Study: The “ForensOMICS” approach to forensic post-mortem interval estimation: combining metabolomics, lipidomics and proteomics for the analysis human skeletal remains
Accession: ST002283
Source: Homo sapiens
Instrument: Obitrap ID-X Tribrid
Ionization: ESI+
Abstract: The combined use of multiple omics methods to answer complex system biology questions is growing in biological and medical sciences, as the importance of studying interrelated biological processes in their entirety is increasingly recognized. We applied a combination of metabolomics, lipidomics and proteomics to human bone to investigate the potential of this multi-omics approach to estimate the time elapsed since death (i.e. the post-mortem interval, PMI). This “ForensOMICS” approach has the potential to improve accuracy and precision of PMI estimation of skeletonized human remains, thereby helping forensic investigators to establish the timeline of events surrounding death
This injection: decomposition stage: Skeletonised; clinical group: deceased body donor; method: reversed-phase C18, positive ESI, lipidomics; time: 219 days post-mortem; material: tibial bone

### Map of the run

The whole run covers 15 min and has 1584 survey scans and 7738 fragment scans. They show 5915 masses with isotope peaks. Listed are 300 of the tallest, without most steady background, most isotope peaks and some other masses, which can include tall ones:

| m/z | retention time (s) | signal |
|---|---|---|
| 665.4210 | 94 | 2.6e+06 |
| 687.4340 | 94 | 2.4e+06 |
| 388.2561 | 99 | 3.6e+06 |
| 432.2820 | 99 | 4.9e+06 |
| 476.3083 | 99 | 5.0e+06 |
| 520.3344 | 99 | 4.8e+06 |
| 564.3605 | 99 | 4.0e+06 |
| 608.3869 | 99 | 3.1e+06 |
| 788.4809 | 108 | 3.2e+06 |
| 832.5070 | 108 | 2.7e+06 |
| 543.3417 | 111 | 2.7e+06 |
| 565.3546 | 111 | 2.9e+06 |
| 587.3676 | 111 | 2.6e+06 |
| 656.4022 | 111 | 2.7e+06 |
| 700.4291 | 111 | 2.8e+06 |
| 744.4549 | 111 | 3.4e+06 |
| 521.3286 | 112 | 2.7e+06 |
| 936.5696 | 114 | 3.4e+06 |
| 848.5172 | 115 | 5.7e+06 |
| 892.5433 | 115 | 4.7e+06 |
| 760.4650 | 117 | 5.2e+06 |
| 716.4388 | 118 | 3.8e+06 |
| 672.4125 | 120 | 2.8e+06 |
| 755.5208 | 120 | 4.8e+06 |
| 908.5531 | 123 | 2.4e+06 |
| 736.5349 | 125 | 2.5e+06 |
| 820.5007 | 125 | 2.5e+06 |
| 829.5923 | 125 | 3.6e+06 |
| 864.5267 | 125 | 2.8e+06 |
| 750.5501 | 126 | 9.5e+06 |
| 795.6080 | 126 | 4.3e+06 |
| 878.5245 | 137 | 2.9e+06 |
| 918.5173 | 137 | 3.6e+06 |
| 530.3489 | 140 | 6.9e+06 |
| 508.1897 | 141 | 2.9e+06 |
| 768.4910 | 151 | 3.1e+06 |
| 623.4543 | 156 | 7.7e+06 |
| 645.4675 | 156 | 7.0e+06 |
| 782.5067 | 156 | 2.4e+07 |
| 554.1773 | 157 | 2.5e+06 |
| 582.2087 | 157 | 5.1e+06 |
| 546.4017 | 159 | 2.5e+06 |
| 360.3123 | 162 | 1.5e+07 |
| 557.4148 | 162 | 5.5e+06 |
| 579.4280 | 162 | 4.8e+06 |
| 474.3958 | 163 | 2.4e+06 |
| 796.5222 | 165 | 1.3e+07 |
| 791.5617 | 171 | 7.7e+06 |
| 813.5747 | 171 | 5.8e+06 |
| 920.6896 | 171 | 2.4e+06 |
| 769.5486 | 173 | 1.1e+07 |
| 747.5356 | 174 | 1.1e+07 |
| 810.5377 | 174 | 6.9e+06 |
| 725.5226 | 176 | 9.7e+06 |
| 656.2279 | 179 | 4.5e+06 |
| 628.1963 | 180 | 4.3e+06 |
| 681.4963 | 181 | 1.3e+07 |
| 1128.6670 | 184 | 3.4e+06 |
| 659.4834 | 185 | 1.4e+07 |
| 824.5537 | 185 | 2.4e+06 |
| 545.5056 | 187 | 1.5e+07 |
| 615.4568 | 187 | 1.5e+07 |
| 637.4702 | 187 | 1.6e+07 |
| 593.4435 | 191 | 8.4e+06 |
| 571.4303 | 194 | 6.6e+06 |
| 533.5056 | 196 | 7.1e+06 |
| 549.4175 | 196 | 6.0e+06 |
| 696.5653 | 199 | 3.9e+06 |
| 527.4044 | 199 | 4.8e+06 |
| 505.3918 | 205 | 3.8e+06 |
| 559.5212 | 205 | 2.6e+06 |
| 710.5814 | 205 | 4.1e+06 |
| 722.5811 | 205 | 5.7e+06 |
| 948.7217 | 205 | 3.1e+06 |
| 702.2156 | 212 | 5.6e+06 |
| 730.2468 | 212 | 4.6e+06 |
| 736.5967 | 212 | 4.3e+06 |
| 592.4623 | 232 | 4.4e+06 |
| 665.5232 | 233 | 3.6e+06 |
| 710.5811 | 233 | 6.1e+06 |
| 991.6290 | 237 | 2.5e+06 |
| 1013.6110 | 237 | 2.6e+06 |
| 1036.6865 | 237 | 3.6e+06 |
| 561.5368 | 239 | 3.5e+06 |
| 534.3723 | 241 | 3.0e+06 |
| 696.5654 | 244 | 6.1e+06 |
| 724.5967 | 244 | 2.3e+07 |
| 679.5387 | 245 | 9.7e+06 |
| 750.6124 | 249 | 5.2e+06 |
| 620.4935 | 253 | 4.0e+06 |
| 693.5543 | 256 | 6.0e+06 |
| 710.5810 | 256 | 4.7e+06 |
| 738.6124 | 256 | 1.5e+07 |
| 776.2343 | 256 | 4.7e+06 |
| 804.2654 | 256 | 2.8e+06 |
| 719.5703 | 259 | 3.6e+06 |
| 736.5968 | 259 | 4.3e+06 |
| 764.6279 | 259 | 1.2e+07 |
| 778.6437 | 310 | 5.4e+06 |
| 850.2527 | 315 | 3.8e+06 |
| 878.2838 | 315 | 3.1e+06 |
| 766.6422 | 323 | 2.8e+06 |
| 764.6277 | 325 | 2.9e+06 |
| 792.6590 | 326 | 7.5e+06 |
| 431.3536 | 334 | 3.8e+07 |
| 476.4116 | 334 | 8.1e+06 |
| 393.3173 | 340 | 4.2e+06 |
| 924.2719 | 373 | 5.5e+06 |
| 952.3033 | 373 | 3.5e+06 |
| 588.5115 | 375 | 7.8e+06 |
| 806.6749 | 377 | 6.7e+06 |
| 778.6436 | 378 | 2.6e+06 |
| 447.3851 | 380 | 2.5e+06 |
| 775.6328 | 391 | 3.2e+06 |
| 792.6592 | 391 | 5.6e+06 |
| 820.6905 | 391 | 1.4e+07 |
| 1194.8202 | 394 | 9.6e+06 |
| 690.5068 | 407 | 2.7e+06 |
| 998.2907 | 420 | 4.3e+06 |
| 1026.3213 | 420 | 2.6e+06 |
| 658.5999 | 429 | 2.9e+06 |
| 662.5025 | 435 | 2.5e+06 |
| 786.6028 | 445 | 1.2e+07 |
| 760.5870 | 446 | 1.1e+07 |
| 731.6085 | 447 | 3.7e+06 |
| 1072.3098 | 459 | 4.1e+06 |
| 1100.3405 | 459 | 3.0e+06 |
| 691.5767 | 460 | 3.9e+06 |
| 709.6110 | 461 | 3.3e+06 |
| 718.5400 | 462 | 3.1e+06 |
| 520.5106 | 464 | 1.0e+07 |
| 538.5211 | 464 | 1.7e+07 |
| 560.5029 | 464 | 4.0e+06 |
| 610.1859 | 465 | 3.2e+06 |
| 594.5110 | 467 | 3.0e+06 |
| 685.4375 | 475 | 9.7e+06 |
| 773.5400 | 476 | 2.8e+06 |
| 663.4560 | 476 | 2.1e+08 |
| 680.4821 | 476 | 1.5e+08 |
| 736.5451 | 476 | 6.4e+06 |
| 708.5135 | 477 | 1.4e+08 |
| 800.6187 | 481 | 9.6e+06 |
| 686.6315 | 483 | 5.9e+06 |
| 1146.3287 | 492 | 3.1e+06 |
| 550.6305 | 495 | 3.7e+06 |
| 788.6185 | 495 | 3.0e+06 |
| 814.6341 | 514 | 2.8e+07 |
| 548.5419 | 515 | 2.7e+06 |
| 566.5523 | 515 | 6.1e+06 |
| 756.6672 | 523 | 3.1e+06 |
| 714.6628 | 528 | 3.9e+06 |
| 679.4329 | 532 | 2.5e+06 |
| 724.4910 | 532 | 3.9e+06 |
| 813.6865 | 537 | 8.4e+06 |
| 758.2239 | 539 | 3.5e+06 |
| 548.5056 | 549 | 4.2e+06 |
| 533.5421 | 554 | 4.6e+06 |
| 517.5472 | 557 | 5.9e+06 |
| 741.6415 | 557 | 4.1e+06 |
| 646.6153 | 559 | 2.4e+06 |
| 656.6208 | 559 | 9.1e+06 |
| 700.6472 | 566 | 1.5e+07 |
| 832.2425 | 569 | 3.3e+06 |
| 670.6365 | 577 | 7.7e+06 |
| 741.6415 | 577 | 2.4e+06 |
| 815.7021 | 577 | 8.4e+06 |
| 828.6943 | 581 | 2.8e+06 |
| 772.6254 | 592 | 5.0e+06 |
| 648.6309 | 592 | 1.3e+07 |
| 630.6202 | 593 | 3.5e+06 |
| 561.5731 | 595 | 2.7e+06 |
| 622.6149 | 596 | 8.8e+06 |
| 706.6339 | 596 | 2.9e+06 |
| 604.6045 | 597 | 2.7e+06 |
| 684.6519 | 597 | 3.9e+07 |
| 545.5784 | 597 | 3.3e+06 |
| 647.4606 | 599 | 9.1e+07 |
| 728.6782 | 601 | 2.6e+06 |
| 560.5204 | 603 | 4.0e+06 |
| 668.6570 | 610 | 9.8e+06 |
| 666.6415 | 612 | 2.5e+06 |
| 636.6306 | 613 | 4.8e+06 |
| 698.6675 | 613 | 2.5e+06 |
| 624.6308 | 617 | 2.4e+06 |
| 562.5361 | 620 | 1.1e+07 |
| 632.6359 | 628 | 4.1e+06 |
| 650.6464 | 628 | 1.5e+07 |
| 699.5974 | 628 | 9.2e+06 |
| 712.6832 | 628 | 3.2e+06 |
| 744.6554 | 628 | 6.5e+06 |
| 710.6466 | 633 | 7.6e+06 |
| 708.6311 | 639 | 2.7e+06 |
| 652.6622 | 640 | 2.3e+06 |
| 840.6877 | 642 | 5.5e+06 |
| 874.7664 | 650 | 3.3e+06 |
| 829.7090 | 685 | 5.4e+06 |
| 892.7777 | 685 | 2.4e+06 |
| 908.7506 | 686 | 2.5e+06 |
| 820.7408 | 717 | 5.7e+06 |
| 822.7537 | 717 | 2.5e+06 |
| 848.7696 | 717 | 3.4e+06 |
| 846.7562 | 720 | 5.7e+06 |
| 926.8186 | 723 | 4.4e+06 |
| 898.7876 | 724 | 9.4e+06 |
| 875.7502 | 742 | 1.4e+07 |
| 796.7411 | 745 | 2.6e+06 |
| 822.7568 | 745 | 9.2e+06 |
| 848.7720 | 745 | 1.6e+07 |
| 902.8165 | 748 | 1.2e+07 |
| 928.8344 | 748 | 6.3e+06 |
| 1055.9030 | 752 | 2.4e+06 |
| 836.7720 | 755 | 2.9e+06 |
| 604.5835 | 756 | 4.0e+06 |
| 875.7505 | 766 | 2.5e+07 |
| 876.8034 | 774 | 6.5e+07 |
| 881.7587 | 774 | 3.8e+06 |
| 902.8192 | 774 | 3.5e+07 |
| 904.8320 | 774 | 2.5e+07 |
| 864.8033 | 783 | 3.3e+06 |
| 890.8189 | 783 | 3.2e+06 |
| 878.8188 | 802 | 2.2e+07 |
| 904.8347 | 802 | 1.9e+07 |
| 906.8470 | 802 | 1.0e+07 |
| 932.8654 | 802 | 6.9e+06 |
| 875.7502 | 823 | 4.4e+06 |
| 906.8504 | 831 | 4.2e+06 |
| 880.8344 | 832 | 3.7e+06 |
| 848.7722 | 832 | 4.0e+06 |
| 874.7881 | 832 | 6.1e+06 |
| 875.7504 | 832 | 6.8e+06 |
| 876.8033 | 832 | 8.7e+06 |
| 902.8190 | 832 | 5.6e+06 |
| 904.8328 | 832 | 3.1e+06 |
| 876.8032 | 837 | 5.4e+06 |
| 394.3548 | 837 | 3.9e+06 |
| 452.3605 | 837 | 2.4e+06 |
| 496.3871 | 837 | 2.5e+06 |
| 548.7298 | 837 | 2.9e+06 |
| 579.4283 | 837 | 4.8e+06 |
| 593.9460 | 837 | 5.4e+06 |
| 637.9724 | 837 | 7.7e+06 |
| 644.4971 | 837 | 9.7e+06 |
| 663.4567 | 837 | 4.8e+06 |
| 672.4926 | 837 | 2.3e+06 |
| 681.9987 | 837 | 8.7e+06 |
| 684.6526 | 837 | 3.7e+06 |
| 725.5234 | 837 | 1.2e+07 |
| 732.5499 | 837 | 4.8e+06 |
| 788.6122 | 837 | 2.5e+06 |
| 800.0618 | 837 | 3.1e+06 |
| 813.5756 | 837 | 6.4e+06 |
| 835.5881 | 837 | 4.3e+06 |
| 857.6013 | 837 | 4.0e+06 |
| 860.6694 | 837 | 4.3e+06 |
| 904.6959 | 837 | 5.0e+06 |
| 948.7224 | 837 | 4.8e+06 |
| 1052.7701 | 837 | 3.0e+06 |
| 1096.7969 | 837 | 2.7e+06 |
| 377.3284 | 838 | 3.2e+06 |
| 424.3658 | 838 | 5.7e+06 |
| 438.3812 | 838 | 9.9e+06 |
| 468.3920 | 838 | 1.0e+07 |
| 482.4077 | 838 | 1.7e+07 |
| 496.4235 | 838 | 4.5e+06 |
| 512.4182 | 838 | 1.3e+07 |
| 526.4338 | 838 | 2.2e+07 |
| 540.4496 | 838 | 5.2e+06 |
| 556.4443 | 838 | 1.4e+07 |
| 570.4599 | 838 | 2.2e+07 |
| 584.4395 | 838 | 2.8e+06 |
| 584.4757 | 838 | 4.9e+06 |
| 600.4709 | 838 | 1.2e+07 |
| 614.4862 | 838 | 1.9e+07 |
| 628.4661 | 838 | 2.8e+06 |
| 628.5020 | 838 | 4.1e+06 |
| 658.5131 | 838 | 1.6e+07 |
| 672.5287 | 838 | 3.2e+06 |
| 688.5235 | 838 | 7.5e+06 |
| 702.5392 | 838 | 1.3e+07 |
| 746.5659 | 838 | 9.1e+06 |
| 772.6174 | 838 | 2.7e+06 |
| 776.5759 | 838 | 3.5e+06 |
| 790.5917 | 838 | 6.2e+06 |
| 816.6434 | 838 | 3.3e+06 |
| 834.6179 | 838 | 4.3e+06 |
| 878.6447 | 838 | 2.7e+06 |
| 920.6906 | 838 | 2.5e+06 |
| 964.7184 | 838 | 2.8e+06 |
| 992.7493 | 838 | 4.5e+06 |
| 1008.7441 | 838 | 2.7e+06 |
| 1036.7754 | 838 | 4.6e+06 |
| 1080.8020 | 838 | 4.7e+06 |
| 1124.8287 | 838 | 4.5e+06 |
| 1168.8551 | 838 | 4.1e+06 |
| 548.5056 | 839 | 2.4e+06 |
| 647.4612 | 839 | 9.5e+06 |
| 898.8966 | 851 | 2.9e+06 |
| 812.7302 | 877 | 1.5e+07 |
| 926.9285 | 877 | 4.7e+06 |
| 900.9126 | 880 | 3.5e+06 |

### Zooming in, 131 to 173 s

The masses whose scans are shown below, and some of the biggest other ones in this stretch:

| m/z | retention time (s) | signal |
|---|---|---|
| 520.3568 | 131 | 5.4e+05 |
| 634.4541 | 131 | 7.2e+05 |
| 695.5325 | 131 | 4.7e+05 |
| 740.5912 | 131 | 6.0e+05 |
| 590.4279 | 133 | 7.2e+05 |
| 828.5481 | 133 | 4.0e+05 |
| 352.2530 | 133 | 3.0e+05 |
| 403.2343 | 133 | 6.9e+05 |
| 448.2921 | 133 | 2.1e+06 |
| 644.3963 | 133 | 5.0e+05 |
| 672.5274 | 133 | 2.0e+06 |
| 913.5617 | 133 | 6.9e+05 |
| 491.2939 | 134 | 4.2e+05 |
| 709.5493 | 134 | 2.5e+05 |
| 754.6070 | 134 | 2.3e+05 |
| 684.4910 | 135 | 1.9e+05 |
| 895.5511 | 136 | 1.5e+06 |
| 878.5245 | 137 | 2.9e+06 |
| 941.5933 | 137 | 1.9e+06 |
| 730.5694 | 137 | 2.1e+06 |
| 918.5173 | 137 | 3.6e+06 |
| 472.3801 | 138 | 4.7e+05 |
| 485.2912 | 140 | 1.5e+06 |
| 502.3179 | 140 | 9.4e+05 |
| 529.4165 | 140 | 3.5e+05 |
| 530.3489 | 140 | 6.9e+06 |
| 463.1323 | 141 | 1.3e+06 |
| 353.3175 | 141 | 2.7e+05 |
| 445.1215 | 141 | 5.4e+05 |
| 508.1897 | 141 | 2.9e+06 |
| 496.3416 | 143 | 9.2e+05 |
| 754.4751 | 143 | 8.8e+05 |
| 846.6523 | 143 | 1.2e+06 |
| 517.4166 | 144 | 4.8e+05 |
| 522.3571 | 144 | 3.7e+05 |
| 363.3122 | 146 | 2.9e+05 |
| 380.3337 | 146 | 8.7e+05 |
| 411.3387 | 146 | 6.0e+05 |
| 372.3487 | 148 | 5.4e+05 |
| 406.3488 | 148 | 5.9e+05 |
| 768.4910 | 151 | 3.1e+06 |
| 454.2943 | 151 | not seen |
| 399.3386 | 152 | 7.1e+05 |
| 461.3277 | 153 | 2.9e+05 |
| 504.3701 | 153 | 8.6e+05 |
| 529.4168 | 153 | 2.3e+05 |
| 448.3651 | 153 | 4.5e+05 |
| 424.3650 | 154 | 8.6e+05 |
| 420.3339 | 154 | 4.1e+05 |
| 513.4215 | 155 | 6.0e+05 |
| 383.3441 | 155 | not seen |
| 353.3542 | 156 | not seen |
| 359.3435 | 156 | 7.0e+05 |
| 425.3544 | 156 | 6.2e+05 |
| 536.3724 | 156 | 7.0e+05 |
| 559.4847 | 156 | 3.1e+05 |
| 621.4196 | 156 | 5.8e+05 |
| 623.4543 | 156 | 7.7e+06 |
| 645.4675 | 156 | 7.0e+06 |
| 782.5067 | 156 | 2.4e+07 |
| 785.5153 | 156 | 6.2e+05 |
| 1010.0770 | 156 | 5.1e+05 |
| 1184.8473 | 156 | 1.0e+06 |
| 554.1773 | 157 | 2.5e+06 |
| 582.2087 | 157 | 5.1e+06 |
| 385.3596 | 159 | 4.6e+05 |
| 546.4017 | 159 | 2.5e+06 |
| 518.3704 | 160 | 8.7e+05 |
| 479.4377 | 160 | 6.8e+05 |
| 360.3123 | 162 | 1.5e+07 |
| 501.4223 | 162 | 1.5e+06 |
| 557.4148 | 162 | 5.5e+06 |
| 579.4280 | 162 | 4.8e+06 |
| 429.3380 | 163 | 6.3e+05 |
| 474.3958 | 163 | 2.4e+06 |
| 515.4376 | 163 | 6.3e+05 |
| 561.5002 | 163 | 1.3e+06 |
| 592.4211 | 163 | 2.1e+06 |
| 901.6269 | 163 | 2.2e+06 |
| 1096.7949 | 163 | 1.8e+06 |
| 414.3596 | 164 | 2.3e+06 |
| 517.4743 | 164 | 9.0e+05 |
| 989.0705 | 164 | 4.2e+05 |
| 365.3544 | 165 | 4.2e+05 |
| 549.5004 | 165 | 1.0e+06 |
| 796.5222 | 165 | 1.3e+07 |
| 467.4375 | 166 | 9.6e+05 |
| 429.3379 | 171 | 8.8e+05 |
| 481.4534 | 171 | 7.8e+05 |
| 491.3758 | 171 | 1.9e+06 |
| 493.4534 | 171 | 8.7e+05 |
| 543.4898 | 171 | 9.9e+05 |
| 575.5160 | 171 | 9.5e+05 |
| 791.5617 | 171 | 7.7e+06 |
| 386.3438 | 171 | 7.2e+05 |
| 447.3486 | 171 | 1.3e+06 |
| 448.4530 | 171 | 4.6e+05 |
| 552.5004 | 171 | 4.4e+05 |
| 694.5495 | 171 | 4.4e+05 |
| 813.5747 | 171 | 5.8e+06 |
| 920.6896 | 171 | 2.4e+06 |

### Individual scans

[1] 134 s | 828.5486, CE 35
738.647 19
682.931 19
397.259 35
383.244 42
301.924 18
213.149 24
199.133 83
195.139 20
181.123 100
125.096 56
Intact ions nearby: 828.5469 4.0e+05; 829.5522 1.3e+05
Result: Ion C44H78NO13+, likely [M+NH4]+ of C44H74O13; structure open. Estimated probability 0.94. Class: Carboxylic acids and derivatives.

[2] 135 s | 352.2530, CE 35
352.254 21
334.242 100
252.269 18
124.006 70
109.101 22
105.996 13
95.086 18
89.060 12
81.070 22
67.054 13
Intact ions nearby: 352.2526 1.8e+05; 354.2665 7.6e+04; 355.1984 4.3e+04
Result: Ion C17H38NO4S+, likely [M+H]+ of C17H37NO4S; structure open. Estimated probability 0.97. Class: Organic sulfonic acids and derivatives.

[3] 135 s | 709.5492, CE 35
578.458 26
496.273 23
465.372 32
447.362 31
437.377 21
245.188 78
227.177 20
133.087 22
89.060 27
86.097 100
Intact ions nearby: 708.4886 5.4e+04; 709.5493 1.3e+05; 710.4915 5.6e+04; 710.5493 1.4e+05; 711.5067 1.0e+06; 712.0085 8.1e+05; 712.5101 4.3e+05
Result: By mass alone: 89.060 C4H9O2+, 86.097 C5H12N+. Possible markers: 89.060 (polyethylene glycol unit), 86.097 (leucine or isoleucine immonium).

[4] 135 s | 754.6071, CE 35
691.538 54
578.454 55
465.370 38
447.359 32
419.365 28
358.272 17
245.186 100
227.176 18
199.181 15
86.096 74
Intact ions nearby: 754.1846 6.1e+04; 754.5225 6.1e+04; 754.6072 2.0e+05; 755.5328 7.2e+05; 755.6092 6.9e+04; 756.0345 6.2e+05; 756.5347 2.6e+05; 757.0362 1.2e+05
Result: By mass alone: 86.096 C5H12N+. Possible markers: 86.096 (leucine or isoleucine immonium).

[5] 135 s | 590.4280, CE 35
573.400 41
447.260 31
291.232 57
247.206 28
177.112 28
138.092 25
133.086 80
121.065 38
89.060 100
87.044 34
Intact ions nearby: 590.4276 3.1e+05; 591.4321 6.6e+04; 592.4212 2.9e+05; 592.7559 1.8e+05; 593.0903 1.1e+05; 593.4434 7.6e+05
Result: The ion is C31H60NO9+. Estimated probability 1.00.

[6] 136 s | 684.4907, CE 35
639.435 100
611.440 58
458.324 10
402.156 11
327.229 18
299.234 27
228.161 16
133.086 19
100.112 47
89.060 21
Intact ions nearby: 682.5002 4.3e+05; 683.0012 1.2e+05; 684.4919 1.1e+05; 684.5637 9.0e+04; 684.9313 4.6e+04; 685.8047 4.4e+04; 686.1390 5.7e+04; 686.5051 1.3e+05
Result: Best ion formula, uncertain: C34H70NO12+. This ion alone may not settle the call. The spectrum may be mixed.

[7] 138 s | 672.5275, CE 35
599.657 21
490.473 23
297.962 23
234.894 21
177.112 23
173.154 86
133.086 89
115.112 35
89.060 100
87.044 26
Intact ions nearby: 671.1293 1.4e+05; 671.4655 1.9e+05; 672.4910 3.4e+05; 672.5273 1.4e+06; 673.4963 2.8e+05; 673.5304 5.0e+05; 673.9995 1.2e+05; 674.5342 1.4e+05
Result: The ion is C34H74NO11+. Estimated probability 0.95. Class: Organooxygen compounds.

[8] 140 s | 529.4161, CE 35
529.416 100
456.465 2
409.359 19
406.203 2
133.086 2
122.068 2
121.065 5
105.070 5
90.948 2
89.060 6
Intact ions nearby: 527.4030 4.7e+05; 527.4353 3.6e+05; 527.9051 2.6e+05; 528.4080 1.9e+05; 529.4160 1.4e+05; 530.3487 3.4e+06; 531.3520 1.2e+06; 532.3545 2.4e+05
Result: By mass alone: 121.065 C8H9O+, 105.070 C8H9+, 89.060 C4H9O2+. Possible markers: 89.060 (polyethylene glycol unit).

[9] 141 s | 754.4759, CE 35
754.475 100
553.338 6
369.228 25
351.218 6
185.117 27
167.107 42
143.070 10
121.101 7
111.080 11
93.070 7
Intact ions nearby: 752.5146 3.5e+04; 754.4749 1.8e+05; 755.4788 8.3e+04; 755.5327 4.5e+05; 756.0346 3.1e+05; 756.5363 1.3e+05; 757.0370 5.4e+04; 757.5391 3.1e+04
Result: The ion is C40H68NO12+. Estimated probability 1.00. Class: Macrolides and analogues.

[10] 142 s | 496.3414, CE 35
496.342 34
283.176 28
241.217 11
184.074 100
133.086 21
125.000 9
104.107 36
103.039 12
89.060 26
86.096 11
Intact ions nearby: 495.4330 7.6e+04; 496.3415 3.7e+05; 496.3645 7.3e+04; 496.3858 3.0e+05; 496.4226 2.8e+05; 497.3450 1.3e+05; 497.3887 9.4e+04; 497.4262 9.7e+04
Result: The ion is C24H51NO7P+. Estimated probability 0.99. Class: Glycerophospholipids.

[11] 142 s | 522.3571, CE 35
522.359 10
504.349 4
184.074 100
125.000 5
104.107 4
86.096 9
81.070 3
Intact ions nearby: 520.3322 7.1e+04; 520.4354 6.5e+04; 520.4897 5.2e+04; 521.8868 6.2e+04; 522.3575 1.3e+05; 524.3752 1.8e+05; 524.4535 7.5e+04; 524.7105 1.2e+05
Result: The ion is C26H53NO7P+. Estimated probability 1.00. Class: Glycerophospholipids.

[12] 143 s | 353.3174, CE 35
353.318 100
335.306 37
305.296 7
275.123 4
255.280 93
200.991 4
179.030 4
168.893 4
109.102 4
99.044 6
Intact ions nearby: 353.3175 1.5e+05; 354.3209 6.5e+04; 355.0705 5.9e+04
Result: Best ion formula, uncertain: C21H41N2O2+. Estimated probability 0.78.

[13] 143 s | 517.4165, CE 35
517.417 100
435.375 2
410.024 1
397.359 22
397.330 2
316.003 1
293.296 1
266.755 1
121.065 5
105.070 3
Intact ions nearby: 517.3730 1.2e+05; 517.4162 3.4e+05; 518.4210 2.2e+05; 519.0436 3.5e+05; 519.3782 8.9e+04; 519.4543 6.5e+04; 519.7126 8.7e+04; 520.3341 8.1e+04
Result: The ion is best explained as C35H53N2O+.

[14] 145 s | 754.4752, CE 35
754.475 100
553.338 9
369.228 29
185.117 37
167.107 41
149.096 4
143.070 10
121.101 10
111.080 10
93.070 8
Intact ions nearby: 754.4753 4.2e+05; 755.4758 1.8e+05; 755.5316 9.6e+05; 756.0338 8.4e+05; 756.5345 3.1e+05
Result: The ion is C40H68NO12+. Estimated probability 1.00. Class: Macrolides and analogues.

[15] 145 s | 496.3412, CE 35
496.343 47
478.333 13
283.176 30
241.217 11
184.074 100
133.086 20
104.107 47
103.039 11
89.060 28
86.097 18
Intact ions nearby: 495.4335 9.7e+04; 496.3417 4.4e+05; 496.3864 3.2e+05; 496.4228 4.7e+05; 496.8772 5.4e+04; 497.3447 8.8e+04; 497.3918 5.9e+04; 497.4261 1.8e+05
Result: Tentative: LPC 16:0 (C24H50NO7P, [M+H]+). The spectrum gives chain length, not branching or attachment site. Class: lysophosphatidylcholine.

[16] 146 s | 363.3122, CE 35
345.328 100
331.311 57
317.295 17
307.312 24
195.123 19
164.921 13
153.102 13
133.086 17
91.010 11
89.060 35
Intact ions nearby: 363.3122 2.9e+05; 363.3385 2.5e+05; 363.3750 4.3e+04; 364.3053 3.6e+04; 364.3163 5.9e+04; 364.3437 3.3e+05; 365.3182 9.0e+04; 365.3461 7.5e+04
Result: By mass alone: 153.102 C8H13N2O+, 89.060 C4H9O2+. Possible markers: 89.060 (polyethylene glycol unit). The spectrum may be mixed.

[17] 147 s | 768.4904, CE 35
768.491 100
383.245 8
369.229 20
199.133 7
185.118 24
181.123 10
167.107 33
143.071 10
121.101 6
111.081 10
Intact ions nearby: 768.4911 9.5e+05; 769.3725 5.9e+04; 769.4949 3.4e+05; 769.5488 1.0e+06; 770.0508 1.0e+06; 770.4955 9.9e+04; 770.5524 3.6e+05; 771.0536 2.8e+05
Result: The ion is C41H70NO12+. Estimated probability 1.00. Class: Macrolides and analogues.

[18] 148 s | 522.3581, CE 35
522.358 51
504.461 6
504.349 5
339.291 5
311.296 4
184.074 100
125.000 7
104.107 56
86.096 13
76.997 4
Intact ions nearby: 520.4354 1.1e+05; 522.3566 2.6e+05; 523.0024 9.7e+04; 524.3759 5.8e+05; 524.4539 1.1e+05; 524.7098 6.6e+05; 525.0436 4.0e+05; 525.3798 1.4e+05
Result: LPC 18:1, C26H52NO7P, [M+H]+; lysophosphatidylcholine by its class-specific fragments. Double-bond position and branching are not determined.

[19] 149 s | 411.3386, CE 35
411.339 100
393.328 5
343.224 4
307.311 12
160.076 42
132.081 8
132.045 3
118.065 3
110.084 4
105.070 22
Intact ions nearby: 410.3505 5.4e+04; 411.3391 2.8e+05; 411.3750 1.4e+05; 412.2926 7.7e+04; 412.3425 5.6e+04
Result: C27H43N2O+ fits the precursor's mass; [M+H]+ of C27H42N2O. Structure not assigned.

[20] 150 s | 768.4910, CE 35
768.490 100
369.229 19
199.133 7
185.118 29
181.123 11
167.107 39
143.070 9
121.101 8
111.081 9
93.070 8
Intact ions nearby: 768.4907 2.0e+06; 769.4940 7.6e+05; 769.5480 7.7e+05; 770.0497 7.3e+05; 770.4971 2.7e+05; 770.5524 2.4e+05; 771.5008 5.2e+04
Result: Neutral formula C41H66O12 ([M+NH4]+); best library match Monactin, SMILES CC1C(=O)OC(C)CC2CCC(O2)C(C)C(=O)OC(CC)CC2CCC(O2)C(C)C(=O)OC(C)CC2CCC(O2)C(C)C(=O)OC(C)CC2CCC1O2. Compound class: Macrolides and analogues.

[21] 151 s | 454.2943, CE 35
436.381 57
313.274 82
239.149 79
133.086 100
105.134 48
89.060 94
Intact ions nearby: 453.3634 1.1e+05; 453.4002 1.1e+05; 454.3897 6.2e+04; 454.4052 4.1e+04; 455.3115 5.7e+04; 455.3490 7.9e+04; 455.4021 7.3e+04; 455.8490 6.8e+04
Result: LPE 16:0, C21H44NO7P, [M+H]+; lysophosphatidylethanolamine by its class-specific fragments. Branching and the place of the chain on the backbone are not determined.

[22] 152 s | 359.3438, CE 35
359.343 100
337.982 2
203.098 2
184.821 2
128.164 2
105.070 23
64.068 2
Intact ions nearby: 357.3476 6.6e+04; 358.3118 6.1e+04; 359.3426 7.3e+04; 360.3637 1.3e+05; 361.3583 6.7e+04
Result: Best ion formula, uncertain: C24H43N2+. A better scan would help confirm this. Estimated probability 0.84.
Structure candidates for C24H42N2 [M+H]+, most likely first:
- 1-[(4-methylphenyl)methyl]-4-(10-methylundecyl)piperazine, Cc1ccc(CN2CCN(CCCCCCCCCC(C)C)CC2)cc1, p=0.18
- Feclemine, CCN(CC)CC(CN(CC)CC)C(c1ccccc1)C1CCCCC1, p=0.03
- something else, p=0.79

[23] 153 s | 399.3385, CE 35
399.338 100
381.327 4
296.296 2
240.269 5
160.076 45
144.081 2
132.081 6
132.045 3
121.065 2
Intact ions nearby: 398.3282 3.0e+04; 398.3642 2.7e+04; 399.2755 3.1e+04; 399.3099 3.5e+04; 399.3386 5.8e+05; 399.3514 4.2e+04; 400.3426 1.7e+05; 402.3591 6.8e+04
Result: Ion C26H43N2O+; neutral C26H42N2O, RDBE 7; structure open.

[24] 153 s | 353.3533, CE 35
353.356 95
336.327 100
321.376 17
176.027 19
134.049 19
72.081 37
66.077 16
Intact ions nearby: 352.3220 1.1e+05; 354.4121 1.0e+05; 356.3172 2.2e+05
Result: Ranked ion formulas (unconfirmed): C22H45N2O+, score 0.87. If right, neutral C22H44N2O, [M+H]+. Precursor loses NH3 to 336.327. By mass alone: 72.081 C4H10N+.

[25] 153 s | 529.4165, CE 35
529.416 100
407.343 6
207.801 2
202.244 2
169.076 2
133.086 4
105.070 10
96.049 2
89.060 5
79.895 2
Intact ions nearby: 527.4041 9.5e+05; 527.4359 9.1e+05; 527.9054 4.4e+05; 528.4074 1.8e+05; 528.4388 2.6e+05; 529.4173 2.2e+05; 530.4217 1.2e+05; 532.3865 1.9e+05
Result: By mass alone: 105.070 C8H9+, 89.060 C4H9O2+. Possible markers: 89.060 (polyethylene glycol unit).

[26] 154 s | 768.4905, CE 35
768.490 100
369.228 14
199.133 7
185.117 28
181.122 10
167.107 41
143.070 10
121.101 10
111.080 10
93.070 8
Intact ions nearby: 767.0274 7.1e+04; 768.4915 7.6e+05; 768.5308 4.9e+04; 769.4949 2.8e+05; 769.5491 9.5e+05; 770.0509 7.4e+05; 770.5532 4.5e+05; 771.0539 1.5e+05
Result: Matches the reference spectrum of Monactin. Formula C41H66O12, ion [M+NH4]+, structure CCC1CC2CCC(O2)C(C)C(=O)OC(C)CC2CCC(O2)C(C)C(=O)OC(C)CC2CCC(O2)C(C)C(=O)OC(C)CC2CCC(O2)C(C)C(=O)O1. Regioisomers cannot be ruled out by MS2. Class: Phenylpropanoids and polyketides / Macrolides and analogues.

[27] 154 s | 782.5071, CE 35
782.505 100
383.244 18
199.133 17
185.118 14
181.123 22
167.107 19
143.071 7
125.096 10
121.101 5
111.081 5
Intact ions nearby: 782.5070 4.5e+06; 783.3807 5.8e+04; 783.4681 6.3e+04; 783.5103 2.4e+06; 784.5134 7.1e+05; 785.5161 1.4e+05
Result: Putatively Dinactin (C42H68O12, [M+NH4]+): CCC1CC2CCC(O2)C(C)C(=O)OC(C)CC2CCC(O2)C(C)C(=O)OC(CC)CC2CCC(O2)C(C)C(=O)OC(C)CC2CCC(O2)C(C)C(=O)O1. Compound class: Phenylpropanoids and polyketides > Macrolides and analogues.

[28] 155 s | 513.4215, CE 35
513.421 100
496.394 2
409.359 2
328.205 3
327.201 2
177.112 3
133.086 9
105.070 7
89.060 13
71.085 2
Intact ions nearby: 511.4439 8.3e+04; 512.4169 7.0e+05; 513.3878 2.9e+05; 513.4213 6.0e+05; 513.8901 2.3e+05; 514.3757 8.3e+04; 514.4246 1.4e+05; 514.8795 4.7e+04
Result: Ion C26H58NO8+, likely [M+NH4]+ of C26H54O8; structure open. The selected precursor is its M+1 isotope peak. Estimated probability 0.82.

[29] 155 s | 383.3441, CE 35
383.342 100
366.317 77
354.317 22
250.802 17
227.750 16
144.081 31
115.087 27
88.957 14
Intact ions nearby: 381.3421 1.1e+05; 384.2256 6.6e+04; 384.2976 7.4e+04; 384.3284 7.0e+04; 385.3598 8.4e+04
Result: Ion C26H43N2+, likely [M+H]+ of C26H42N2; structure open. Estimated probability 0.72.
Structure candidates for C26H42N2 [M+H]+, most likely first:
- 1-pentadecyl-2,3,4,9-tetrahydro-1H-pyrido[3,4-b]indole, CCCCCCCCCCCCCCCC1NCCc2c1[nH]c1ccccc21, p=0.50
- something else, p=0.50

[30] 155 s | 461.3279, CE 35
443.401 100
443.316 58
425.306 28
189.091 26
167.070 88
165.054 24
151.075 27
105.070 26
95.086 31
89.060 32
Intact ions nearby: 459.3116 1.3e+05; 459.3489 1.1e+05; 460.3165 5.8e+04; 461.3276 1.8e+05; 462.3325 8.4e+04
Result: Best ion formula, uncertain: C28H45O5+. Estimated probability 0.54.

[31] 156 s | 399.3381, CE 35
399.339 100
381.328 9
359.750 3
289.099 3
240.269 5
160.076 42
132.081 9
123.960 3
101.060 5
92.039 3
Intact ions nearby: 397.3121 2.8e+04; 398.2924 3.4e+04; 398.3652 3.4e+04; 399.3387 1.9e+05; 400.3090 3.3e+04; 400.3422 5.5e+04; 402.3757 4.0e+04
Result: Precursor loses H2O to 381.328. By mass alone: 132.081 C9H10N+, 101.060 C5H9O2+.

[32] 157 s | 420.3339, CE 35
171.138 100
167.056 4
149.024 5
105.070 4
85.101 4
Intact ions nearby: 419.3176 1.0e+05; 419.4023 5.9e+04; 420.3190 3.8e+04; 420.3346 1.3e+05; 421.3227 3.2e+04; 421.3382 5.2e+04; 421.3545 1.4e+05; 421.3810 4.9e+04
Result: Tentatively Triethylene glycol bis(2-ethylhexanoate), CCCCC(CC)C(=O)OCCOCCOCCOC(=O)C(CC)CCCC (C22H42O6, [M+NH4]+). Estimated probability 0.59.
Structure candidates for C22H42O6 [M+NH4]+, most likely first:
- Triethylene glycol bis(2-ethylhexanoate), CCCCC(CC)C(=O)OCCOCCOCCOC(=O)C(CC)CCCC, p=0.59
- something else, p=0.41

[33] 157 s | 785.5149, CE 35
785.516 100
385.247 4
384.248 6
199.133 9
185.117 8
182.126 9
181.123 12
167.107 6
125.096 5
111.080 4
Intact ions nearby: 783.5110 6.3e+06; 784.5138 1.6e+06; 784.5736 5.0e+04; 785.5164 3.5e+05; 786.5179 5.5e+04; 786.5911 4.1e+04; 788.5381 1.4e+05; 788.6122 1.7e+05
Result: Best ion formula, uncertain: C41H73N2O12+. This ion alone may not settle the call. Estimated probability 0.77.

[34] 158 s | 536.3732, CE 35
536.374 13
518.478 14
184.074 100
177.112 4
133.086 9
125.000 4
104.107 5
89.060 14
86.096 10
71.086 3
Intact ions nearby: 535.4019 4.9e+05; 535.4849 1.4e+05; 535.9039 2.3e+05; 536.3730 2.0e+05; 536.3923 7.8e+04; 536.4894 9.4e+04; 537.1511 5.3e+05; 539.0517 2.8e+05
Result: Ion C27H55NO7P+, likely [M+H]+ of C27H54NO7P; structure open. Estimated probability 0.92. Class: Glycerophospholipids. The spectrum may be mixed.

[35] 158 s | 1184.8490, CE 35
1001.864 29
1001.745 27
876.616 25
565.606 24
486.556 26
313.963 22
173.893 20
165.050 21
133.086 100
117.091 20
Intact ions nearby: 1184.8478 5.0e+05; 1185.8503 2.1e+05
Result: By mass alone: 117.091 C6H13O2+.

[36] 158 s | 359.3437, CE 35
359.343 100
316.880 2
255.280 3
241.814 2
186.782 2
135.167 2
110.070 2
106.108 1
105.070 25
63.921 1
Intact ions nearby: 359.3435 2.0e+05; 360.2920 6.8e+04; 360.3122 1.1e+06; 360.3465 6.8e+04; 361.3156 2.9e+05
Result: Best ion formula, uncertain: C24H43N2+. A better scan would help confirm this. Estimated probability 0.84.
Structure candidates for C24H42N2 [M+H]+, most likely first:
- 1-[(4-methylphenyl)methyl]-4-(10-methylundecyl)piperazine, Cc1ccc(CN2CCN(CCCCCCCCCC(C)C)CC2)cc1, p=0.18
- Feclemine, CCN(CC)CC(CN(CC)CC)C(c1ccccc1)C1CCCCC1, p=0.03
- something else, p=0.79

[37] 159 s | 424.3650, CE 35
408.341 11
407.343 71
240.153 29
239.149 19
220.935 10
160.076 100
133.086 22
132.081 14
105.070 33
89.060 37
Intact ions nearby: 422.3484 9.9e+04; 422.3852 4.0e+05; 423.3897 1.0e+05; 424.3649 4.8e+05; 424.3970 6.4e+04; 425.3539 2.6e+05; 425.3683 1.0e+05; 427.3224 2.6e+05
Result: The ion is C22H50NO6+. A better scan would help confirm this.

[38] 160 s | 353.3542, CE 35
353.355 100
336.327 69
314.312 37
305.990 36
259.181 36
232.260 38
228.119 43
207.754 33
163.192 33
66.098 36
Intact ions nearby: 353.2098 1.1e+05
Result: The ion is C22H45N2O+. A better scan would help confirm this. Much of the strong signal is not assigned to this ion.

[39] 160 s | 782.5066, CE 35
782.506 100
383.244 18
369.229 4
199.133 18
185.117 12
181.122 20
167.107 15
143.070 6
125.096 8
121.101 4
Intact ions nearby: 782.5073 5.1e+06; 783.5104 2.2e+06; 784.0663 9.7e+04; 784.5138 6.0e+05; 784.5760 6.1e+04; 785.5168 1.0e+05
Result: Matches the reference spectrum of Dinactin. Formula C42H68O12, ion [M+NH4]+, structure CCC1CC2CCC(O2)C(C)C(=O)OC(C)CC2CCC(O2)C(C)C(=O)OC(CC)CC2CCC(O2)C(C)C(=O)OC(C)CC2CCC(O2)C(C)C(=O)O1. (Phenylpropanoids and polyketides / Macrolides and analogues)

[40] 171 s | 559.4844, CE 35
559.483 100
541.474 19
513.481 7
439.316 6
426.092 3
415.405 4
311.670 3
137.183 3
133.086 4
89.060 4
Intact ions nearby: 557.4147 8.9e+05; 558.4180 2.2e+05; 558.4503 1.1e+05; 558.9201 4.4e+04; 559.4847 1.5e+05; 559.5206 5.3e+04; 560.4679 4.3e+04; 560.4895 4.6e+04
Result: Precursor loses H2O to 541.474. By mass alone: 89.060 C4H9O2+. Possible markers: 89.060 (polyethylene glycol unit).

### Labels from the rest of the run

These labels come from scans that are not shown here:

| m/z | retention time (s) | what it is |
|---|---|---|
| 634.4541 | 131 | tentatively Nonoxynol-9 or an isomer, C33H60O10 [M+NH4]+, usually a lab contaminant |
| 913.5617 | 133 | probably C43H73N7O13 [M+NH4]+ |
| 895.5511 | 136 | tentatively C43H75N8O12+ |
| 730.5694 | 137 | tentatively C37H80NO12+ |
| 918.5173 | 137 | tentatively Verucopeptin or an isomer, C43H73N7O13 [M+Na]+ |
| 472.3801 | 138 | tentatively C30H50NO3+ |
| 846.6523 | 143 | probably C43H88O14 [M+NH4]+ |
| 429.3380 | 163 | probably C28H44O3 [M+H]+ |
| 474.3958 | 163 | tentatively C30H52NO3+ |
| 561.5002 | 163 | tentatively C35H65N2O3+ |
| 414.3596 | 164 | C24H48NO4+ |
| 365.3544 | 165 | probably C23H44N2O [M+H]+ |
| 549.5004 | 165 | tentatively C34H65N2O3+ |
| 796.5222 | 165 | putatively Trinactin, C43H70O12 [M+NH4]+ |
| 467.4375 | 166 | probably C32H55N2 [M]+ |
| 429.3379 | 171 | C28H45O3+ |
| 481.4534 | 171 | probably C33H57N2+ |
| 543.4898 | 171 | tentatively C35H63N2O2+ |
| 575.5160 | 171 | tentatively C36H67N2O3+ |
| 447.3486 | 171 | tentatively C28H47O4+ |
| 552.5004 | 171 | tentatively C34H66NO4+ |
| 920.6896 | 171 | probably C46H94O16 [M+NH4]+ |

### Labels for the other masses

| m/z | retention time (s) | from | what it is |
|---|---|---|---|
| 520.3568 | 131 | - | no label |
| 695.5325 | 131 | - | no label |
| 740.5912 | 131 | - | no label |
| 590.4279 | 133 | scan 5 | C31H60NO9+, in a PEG-type series, so probably a contaminant |
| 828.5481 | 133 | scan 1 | probably C44H74O13 [M+NH4]+ |
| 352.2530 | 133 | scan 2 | probably C17H37NO4S [M+H]+ |
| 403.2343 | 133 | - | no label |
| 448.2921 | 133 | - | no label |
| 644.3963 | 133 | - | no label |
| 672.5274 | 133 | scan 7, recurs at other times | C34H74NO11+ (perhaps background, or a peak's tail) |
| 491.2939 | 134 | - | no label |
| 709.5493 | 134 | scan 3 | no label |
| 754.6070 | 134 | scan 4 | no label |
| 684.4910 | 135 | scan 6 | tentatively C34H70NO12+ (the spectrum may be mixed) |
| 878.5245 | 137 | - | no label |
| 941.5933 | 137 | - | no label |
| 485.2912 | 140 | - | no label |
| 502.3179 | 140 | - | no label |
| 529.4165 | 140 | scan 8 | no label |
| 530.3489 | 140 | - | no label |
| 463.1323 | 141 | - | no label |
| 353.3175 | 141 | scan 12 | tentatively C21H41N2O2+ |
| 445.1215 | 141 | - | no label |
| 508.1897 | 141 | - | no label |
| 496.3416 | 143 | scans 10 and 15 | tentatively LPC 16:0 or an isomer, C24H50NO7P [M+H]+ |
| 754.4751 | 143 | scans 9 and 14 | C40H68NO12+ |
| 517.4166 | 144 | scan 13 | C35H53N2O+ |
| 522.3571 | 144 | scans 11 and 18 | LPC 18:1, C26H52NO7P [M+H]+ |
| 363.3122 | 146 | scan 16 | no label |
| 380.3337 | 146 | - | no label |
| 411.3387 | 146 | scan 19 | probably C27H42N2O [M+H]+ |
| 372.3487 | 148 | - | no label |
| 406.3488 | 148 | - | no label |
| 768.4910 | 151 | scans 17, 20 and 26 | putatively Monactin, C41H66O12 [M+NH4]+ |
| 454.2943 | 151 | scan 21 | LPE 16:0, C21H44NO7P [M+H]+ (not in the survey scan, so doubtful) |
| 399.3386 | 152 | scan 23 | C26H43N2O+ |
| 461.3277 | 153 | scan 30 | tentatively C28H45O5+ |
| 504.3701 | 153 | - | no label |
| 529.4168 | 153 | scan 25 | no label |
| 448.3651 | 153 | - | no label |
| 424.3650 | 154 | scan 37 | probably C22H50NO6+ |
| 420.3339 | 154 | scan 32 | tentatively Triethylene glycol bis(2-ethylhexanoate), C22H42O6 [M+NH4]+, usually a lab contaminant |
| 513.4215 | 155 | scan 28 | perhaps an isotope peak of C26H58NO8+ |
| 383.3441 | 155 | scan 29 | probably C26H42N2 [M+H]+ (not in the survey scan, so doubtful) |
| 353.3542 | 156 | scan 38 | probably C22H45N2O+ (the spectrum may be mixed) (not in the survey scan, so doubtful) |
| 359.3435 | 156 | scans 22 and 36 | tentatively C24H43N2+ |
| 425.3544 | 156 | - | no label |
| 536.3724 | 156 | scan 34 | probably C27H54NO7P [M+H]+ (the spectrum may be mixed) |
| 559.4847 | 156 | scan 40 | no label |
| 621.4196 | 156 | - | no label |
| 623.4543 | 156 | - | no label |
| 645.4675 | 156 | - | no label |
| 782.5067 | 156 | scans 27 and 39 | putatively Dinactin, C42H68O12 [M+NH4]+ |
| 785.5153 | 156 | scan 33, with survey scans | probably an isotope peak of 782.5067, and not the ion that its scan alone suggests |
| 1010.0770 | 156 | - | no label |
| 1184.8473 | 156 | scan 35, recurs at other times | no label (perhaps background, or a peak's tail) |
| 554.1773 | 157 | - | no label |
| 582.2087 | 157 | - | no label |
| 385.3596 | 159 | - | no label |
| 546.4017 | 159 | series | likely an ethoxylated polymer, in a series 44.026 Da apart in neutral mass |
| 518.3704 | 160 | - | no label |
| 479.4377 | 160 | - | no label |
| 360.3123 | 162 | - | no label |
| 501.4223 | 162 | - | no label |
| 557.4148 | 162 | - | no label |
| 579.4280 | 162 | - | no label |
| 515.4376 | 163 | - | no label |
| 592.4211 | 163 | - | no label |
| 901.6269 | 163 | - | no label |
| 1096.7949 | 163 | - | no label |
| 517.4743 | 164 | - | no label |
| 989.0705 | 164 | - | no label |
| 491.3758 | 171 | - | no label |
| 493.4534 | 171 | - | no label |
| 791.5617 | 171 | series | likely an ethoxylated polymer, in a series 44.026 Da apart in neutral mass |
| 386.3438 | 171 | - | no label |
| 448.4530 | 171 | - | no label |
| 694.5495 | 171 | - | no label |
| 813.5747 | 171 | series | likely an ethoxylated polymer, in a series 44.026 Da apart in neutral mass |